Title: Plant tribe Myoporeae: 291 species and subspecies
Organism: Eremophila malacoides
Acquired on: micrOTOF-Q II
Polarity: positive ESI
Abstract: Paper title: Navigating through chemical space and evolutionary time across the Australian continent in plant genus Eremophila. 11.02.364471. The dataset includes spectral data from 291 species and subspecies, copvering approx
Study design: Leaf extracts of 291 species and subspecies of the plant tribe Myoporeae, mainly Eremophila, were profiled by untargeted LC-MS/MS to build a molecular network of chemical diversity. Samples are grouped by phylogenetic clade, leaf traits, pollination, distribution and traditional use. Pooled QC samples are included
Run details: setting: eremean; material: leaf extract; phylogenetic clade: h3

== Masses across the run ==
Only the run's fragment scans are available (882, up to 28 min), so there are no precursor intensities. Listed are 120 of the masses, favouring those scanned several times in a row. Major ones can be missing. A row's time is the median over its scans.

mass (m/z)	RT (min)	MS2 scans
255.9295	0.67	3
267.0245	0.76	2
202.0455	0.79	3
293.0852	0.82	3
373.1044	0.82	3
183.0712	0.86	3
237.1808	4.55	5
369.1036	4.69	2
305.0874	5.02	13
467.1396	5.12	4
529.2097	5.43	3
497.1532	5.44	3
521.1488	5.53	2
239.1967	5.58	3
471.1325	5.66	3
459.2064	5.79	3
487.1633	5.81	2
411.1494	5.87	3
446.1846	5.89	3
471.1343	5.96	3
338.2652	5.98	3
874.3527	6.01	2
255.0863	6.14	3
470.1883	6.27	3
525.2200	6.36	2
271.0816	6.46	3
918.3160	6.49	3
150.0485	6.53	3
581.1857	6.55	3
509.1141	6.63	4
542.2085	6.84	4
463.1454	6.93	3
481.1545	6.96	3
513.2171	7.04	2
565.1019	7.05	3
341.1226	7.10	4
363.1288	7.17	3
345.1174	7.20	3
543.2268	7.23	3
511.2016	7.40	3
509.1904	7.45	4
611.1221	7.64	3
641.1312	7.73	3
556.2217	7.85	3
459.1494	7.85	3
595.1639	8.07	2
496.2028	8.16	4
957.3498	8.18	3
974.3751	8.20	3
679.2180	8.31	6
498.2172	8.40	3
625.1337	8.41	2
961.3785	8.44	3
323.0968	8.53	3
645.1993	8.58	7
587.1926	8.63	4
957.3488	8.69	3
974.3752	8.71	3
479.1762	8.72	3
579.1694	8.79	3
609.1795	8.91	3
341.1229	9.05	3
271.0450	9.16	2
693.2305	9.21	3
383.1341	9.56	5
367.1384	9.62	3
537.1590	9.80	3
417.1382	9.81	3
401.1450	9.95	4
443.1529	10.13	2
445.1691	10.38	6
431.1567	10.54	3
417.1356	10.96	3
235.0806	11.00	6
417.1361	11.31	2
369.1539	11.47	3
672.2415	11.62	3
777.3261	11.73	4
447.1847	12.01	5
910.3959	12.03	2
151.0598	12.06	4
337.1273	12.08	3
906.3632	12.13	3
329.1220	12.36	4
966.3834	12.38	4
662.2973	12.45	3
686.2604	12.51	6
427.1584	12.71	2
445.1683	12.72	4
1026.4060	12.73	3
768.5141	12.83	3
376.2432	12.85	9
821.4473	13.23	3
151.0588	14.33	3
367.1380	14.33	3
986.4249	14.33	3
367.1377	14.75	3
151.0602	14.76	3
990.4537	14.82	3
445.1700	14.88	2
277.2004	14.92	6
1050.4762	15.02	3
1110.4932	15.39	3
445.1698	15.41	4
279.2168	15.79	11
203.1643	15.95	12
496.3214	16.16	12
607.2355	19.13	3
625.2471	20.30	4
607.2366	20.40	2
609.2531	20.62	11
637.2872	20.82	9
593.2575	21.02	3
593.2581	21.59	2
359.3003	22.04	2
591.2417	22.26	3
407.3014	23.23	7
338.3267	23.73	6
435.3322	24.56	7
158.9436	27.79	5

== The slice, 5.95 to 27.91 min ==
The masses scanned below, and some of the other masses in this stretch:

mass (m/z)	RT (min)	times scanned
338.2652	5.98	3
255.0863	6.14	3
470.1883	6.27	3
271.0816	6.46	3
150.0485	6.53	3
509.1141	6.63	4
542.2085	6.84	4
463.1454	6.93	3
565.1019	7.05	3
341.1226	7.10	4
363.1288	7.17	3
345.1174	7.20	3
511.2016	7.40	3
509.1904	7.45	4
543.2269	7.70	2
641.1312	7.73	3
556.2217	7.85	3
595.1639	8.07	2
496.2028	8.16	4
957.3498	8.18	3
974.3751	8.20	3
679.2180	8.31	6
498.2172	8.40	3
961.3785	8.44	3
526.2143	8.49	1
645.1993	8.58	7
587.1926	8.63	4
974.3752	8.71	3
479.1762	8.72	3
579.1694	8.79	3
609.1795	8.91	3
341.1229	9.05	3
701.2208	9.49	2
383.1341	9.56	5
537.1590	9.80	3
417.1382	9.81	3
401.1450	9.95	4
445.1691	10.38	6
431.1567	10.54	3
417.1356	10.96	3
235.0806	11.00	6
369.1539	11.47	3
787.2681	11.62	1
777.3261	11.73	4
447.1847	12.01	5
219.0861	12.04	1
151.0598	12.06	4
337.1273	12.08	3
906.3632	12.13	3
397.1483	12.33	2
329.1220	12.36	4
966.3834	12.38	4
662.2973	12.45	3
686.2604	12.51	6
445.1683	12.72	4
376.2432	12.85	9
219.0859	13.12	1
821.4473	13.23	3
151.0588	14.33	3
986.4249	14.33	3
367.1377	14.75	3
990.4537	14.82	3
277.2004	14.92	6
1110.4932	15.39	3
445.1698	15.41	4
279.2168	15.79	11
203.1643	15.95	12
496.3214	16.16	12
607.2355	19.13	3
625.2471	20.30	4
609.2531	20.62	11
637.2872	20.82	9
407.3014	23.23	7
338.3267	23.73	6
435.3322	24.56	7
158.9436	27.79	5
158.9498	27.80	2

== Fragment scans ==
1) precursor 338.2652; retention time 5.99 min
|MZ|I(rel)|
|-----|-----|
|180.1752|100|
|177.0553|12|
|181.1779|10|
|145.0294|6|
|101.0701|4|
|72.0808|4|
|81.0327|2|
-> Tentative composition C20H36NO3+. A better scan would help confirm this. Confidence 0.66.
Annotated peaks: m/z 180.1752 C12H22N+

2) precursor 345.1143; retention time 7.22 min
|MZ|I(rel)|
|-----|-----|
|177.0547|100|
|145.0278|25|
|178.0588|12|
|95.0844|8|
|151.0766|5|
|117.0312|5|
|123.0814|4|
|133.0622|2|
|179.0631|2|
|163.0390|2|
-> Tentative composition C15H21O9+. Confidence 0.60.
Annotated peaks: m/z 95.0844 C7H11+ | m/z 145.0278 C9H5O2+ | m/z 151.0766 C9H11O2+ | m/z 177.0547 C10H9O3+
Structure candidates for C15H20O9 [M+H]+, most likely first: 0.17 COc1cc(C=CC(=O)OC(O)C(O)C(O)C(O)CO)ccc1O (in silico) | 0.83 not listed

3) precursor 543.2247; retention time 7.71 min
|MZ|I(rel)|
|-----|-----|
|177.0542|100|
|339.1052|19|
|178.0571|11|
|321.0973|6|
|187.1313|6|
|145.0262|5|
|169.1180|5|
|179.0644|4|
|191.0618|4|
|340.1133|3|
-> Tentative composition C28H35N2O9+. Confidence 0.57.
Annotated peaks: m/z 177.0542 C10H9O3+ | m/z 179.0644 C5H11N2O5+ | m/z 187.1313 C10H19O3+ | m/z 321.0973 C16H17O7+ | m/z 339.1052 C16H19O8+

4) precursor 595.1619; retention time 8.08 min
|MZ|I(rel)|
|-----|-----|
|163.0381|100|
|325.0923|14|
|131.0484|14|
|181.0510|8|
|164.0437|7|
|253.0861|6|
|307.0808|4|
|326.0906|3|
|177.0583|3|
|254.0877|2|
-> Tentative composition C27H31O15+. Confidence 0.64.
Annotated peaks: m/z 131.0484 C9H7O+ | m/z 163.0381 C9H7O3+ | m/z 181.0510 C9H9O4+ | m/z 253.0861 C16H13O3+ | m/z 325.0923 C15H17O8+

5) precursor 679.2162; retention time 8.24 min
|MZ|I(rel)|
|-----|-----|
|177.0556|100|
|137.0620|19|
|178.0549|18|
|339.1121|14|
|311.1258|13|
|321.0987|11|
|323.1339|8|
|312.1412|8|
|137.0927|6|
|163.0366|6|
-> Tentative composition C32H39O16+. Confidence 0.78.
Annotated peaks: m/z 177.0556 C10H9O3+ | m/z 311.1258 C19H19O4+ | m/z 323.1339 C13H23O9+

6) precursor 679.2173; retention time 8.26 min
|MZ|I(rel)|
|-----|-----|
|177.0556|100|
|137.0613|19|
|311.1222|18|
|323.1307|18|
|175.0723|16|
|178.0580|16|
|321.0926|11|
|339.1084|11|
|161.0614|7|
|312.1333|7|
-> Tentative composition C32H39O16+. Confidence 0.78.
Annotated peaks: m/z 137.0613 C8H9O2+ | m/z 161.0614 C10H9O2+ | m/z 177.0556 C10H9O3+ | m/z 321.0926 C23H13O2+ | m/z 339.1084 C16H19O8+

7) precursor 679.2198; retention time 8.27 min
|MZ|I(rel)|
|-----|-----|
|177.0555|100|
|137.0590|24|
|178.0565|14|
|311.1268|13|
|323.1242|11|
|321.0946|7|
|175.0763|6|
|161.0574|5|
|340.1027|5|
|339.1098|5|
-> Tentative composition C32H39O16+. Confidence 0.78.
Annotated peaks: m/z 137.0590 C8H9O2+ | m/z 175.0763 C11H11O2+ | m/z 177.0555 C10H9O3+ | m/z 311.1268 C19H19O4+ | m/z 321.0946 C16H17O7+ | m/z 323.1242 C20H19O4+ | m/z 339.1098 C16H19O8+

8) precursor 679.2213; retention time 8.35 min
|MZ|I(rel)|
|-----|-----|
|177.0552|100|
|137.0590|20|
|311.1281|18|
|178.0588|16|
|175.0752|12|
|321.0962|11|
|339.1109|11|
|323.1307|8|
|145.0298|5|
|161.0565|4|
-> Tentative composition C32H39O16+. Confidence 0.78.
Annotated peaks: m/z 137.0590 C8H9O2+ | m/z 145.0298 C9H5O2+ | m/z 175.0752 C11H11O2+ | m/z 177.0552 C10H9O3+ | m/z 311.1281 C19H19O4+ | m/z 321.0962 C16H17O7+ | m/z 339.1109 C16H19O8+

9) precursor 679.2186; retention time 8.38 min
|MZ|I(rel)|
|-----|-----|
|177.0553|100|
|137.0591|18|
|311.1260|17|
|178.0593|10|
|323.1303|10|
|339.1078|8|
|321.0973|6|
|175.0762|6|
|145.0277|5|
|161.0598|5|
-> Tentative composition C32H39O16+. Confidence 0.78. Class: Cinnamic acids and derivatives.
Annotated peaks: m/z 137.0591 C8H9O2+ | m/z 145.0277 C9H5O2+ | m/z 161.0598 C10H9O2+ | m/z 175.0762 C11H11O2+ | m/z 177.0553 C10H9O3+ | m/z 311.1260 C19H19O4+ | m/z 321.0973 C16H17O7+ | m/z 339.1078 C16H19O8+

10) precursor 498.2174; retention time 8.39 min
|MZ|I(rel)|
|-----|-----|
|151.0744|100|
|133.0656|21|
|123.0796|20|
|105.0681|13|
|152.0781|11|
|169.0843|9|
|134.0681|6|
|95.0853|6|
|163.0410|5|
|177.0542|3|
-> Likely formula C20H32O13 ([M+NH4]+, ion C20H36NO13+). Confidence 0.89.
Annotated peaks: m/z 95.0853 C7H11+ | m/z 105.0681 C8H9+ | m/z 123.0796 C8H11O+ | m/z 133.0656 C9H9O+ | m/z 151.0744 C9H11O2+ | m/z 169.0843 C9H13O3+
Structure candidates for C20H32O13 [M+NH4]+, most likely first: 0.10 CC1(O)CC(OC2OCC(O)C(O)C2O)C2C=COC(OC3OC(CO)C(O)C(O)C3O)C21 (in silico) | 0.04 CC1(O)CC(O)C2C=COC(OC3OC(COC4OCC(O)C(O)C4O)C(O)C(O)C3O)C21 (in silico) | 0.86 not listed

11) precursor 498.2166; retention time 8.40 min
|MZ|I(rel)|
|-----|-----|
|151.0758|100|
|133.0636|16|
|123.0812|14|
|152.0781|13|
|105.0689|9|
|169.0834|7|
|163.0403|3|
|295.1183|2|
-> Likely formula C20H32O13 ([M+NH4]+, ion C20H36NO13+). Confidence 0.89.
Annotated peaks: m/z 105.0689 C8H9+ | m/z 123.0812 C8H11O+ | m/z 133.0636 C9H9O+ | m/z 151.0758 C9H11O2+
Structure candidates for C20H32O13 [M+NH4]+, most likely first: 0.10 CC1(O)CC(OC2OCC(O)C(O)C2O)C2C=COC(OC3OC(CO)C(O)C(O)C3O)C21 (in silico) | 0.04 CC1(O)CC(O)C2C=COC(OC3OC(COC4OCC(O)C(O)C4O)C(O)C(O)C3O)C21 (in silico) | 0.86 not listed

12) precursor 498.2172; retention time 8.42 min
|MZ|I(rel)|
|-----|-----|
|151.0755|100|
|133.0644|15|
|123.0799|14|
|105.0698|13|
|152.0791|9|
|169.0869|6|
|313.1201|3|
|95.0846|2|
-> Likely formula C20H32O13 ([M+NH4]+, ion C20H36NO13+). Confidence 0.89.
Annotated peaks: m/z 105.0698 C8H9+ | m/z 123.0799 C8H11O+ | m/z 133.0644 C9H9O+ | m/z 151.0755 C9H11O2+ | m/z 169.0869 C9H13O3+
Structure candidates for C20H32O13 [M+NH4]+, most likely first: 0.10 CC1(O)CC(OC2OCC(O)C(O)C2O)C2C=COC(OC3OC(CO)C(O)C(O)C3O)C21 (in silico) | 0.04 CC1(O)CC(O)C2C=COC(OC3OC(COC4OCC(O)C(O)C4O)C(O)C(O)C3O)C21 (in silico) | 0.86 not listed

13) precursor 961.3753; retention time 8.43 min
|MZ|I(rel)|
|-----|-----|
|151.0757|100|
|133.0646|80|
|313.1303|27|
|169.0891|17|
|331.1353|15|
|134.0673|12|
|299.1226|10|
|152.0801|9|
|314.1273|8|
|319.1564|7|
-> Elutes with scan 10, and together they fit one molecule, C20H32O13, as [M+NH4]+ there and [2M+H]+ here. So this ion is probably C40H65O26+.
Annotated peaks: m/z 133.0646 C9H9O+ | m/z 151.0757 C9H11O2+ | m/z 313.1303 C15H21O7+ | m/z 319.1564 C18H23O5+

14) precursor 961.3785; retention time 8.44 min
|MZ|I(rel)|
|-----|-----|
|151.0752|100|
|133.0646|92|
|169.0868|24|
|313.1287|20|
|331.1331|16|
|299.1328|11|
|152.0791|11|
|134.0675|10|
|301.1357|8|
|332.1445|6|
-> Appears at about the same time as scan 10, and the two masses fit one molecule, C20H32O13, as [M+NH4]+ there and [2M+H]+ here. So this ion is probably C40H65O26+.
Annotated peaks: m/z 133.0646 C9H9O+ | m/z 151.0752 C9H11O2+ | m/z 169.0868 C9H13O3+ | m/z 299.1328 C11H23O9+ | m/z 313.1287 C15H21O7+ | m/z 331.1331 C22H19O3+

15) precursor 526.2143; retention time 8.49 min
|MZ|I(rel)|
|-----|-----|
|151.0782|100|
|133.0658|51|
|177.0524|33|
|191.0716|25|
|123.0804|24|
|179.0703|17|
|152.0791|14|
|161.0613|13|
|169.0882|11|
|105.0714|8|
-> Tentative composition C21H36NO14+. Confidence 0.63.
Annotated peaks: m/z 105.0714 C8H9+ | m/z 123.0804 C8H11O+ | m/z 133.0658 C9H9O+ | m/z 161.0613 C10H9O2+ | m/z 177.0524 C10H9O3+ | m/z 179.0703 C10H11O3+ | m/z 191.0716 C11H11O3+

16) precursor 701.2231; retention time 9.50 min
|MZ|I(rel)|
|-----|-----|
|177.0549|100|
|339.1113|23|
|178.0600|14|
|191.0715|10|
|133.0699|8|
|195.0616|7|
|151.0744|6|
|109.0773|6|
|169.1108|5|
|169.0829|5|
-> Tentative composition C31H41O18+. Confidence 0.78.
Annotated peaks: m/z 151.0744 C9H11O2+ | m/z 177.0549 C10H9O3+ | m/z 191.0715 C11H11O3+

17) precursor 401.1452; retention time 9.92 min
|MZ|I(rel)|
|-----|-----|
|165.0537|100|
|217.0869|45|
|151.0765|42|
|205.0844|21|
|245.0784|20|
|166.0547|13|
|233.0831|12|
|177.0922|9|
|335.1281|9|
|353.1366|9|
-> Tentative composition C18H25O10+. Confidence 0.51.
Annotated peaks: m/z 151.0765 C9H11O2+ | m/z 165.0537 C9H9O3+ | m/z 177.0922 C11H13O2+ | m/z 205.0844 C12H13O3+ | m/z 217.0869 C13H13O3+ | m/z 233.0831 C13H13O4+

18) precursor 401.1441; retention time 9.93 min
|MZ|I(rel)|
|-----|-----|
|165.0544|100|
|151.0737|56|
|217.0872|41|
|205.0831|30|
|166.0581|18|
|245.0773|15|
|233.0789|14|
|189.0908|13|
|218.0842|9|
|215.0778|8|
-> Tentative composition C18H25O10+. Confidence 0.51.
Annotated peaks: m/z 151.0737 C9H11O2+ | m/z 165.0544 C9H9O3+ | m/z 189.0908 C12H13O2+ | m/z 215.0778 C6H15O8+ | m/z 217.0872 C13H13O3+ | m/z 233.0789 C13H13O4+

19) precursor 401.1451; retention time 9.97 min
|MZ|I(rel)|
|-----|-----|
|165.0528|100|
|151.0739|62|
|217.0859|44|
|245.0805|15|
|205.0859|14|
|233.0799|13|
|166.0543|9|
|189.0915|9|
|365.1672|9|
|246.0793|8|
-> Tentative composition C18H25O10+. Confidence 0.51.
Annotated peaks: m/z 151.0739 C9H11O2+ | m/z 165.0528 C9H9O3+ | m/z 189.0915 C12H13O2+ | m/z 205.0859 C12H13O3+ | m/z 217.0859 C13H13O3+ | m/z 233.0799 C13H13O4+

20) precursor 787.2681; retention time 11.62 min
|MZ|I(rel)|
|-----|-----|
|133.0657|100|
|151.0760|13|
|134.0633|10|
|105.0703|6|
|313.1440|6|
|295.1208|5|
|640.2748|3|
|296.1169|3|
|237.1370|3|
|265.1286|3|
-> Tentative composition C35H47O20+. Confidence 0.64.
Annotated peaks: m/z 105.0703 C8H9+ | m/z 133.0657 C9H9O+ | m/z 151.0760 C9H11O2+ | m/z 295.1208 C15H19O6+ | m/z 313.1440 C19H21O4+

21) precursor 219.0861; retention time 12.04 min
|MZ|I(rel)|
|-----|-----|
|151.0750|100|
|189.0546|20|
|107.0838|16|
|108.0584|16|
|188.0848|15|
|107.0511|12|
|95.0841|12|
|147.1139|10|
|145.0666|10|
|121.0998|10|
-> Probably not a sample metabolite as such: calcium adduct ion, CaC6H17N3O3+. A better scan would help confirm this. Confidence 0.56.

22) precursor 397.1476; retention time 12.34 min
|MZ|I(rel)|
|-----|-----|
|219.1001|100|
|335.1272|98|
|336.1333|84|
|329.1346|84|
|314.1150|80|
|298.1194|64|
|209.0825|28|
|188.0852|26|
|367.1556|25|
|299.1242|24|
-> Tentative composition C19H25O9+. This spectrum alone may not be enough to confirm it.

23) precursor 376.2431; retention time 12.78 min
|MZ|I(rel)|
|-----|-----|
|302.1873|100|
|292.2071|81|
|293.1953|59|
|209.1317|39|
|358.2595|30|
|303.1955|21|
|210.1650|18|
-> Tentative composition C22H34NO4+. A better scan would help confirm this. Confidence 0.71.
Annotated peaks: m/z 292.2071 C21H26N+ | m/z 303.1955 C19H27O3+ (loss of C3H7NO)

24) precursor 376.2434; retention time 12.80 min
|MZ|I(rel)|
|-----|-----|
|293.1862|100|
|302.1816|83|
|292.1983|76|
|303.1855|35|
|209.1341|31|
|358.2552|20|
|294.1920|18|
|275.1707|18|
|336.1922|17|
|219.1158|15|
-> Tentative composition C22H34NO4+. A better scan would help confirm this.

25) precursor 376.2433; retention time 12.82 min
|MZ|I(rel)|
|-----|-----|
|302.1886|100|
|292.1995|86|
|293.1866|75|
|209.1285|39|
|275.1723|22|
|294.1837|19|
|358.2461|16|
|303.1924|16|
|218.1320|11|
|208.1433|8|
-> Tentative composition C22H34NO4+. A better scan would help confirm this.

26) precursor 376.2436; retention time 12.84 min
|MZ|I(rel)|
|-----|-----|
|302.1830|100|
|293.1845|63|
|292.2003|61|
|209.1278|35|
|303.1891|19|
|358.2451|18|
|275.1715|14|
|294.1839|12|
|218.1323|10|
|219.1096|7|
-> Tentative composition C22H34NO4+. A better scan would help confirm this.

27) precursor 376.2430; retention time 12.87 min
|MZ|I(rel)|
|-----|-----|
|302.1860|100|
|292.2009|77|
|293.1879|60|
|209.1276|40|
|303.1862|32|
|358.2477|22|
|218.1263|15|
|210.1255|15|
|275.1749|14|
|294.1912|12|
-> Tentative composition C22H34NO4+. A better scan would help confirm this. Confidence 0.57.
Annotated peaks: m/z 293.1879 C21H25O+

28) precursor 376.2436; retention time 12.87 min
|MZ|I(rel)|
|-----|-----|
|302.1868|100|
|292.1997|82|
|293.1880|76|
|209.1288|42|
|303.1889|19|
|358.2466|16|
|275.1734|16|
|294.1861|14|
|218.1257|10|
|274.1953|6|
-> Tentative composition C22H34NO4+. A better scan would help confirm this. Confidence 0.61.
Annotated peaks: m/z 293.1880 C21H25O+ | m/z 294.1861 C20H24NO+

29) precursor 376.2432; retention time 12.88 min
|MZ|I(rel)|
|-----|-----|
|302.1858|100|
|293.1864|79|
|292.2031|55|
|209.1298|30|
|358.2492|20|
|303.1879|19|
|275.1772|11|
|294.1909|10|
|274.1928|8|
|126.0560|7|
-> Tentative composition C22H34NO4+. A better scan would help confirm this. Confidence 0.62.
Annotated peaks: m/z 126.0560 C6H8NO2+ | m/z 275.1772 C21H23+ | m/z 293.1864 C21H25O+

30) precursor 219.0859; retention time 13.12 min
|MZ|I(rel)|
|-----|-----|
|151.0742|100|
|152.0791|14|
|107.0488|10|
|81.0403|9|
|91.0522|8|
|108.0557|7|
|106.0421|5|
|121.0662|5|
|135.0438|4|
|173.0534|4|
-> Probably not a sample metabolite as such: calcium adduct ion, CaC6H17N3O3+. A better scan would help confirm this. Confidence 0.61.

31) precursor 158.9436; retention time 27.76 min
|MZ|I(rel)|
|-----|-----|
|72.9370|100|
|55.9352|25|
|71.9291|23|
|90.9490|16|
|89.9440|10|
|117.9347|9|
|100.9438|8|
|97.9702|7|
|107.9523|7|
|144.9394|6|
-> Likely inorganic or metal-containing ion. Confidence 0.80.

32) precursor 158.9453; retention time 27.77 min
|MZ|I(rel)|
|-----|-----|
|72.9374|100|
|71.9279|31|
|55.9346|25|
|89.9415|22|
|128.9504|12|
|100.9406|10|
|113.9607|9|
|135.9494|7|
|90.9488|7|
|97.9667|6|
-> Likely inorganic or metal-containing ion. Confidence 0.80.

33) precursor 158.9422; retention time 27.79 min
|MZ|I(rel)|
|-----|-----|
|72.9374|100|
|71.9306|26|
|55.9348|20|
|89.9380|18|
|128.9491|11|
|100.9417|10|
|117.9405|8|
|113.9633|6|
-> Likely inorganic or metal-containing ion. Confidence 0.80.

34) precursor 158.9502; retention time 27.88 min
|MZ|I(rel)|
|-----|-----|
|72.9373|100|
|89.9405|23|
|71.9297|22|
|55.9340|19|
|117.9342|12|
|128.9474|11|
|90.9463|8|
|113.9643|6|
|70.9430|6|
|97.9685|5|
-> Likely inorganic or metal-containing ion. Confidence 0.80.

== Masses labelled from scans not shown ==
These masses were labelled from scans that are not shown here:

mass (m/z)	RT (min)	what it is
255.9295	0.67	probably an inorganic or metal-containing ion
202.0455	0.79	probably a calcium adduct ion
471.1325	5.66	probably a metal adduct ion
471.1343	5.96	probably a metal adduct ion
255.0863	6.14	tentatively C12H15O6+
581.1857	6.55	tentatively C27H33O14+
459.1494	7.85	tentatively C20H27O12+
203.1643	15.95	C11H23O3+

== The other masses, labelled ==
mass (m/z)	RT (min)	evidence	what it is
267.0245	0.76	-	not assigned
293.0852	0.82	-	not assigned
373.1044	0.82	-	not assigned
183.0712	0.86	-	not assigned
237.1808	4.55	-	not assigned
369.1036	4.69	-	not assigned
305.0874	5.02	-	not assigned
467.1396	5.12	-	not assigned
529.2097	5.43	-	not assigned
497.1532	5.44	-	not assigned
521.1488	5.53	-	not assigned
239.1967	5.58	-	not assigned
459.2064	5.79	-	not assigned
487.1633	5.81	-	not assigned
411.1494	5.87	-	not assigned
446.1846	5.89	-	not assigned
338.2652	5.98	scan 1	tentatively C20H36NO3+
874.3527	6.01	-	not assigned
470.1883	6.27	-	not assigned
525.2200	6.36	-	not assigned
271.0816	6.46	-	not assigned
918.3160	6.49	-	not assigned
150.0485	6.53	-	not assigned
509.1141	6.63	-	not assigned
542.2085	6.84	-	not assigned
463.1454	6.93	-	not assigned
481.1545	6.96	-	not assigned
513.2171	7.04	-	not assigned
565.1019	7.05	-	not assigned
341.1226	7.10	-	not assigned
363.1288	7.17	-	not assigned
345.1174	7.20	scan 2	tentatively C15H21O9+
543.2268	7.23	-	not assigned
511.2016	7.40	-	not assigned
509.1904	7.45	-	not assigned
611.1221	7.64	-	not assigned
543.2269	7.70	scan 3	tentatively C28H35N2O9+
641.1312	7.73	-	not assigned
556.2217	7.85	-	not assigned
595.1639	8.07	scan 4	tentatively C27H31O15+
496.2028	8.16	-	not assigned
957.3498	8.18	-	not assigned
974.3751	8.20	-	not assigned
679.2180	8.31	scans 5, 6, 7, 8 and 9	tentatively C32H39O16+
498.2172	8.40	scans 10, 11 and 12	probably C20H32O13 [M+NH4]+
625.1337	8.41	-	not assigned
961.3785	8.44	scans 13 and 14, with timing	probably [2M+H]+ of the molecule that gives 498.2172 (C20H32O13)
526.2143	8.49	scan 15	tentatively C21H36NO14+
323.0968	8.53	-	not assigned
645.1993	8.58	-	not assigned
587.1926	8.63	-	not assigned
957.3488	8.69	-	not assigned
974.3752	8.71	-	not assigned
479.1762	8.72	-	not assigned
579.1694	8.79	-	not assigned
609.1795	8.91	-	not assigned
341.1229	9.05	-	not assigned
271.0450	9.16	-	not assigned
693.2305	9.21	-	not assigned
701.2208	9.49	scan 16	tentatively C31H41O18+
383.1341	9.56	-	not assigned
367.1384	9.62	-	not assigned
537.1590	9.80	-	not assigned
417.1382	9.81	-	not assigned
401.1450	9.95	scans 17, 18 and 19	tentatively C18H25O10+
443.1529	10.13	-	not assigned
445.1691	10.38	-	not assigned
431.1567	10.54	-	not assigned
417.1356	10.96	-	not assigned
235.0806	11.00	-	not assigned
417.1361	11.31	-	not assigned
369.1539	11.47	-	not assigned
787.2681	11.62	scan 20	tentatively C35H47O20+
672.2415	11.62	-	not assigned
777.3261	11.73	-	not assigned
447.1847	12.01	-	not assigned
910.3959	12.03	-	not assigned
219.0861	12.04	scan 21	probably a calcium adduct ion
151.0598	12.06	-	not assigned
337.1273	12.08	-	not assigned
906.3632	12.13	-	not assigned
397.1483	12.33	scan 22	tentatively C19H25O9+
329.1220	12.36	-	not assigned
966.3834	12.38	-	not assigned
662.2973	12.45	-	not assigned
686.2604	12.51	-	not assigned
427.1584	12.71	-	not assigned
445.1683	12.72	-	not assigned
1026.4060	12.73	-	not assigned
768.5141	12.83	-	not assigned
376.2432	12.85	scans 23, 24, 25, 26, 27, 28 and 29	tentatively C22H34NO4+
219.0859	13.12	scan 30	probably a calcium adduct ion
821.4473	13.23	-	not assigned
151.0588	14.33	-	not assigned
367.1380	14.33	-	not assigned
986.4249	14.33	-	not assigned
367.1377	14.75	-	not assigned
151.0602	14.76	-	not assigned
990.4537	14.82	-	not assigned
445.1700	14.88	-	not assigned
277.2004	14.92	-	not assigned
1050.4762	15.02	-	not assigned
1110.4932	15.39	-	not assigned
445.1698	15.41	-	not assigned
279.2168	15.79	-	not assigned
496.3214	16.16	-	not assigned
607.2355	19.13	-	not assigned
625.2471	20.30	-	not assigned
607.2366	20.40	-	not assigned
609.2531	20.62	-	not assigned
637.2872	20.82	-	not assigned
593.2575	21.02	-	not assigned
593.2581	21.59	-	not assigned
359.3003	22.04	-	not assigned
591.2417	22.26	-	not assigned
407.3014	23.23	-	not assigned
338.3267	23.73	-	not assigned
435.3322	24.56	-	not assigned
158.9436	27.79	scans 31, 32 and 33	probably an inorganic or metal-containing ion
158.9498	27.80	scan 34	probably an inorganic or metal-containing ion

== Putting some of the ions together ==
- At 8.40 min, 2 masses probably come from one molecule, C20H32O13: 498.2172 [M+NH4]+ and 961.3785 [2M+H]+.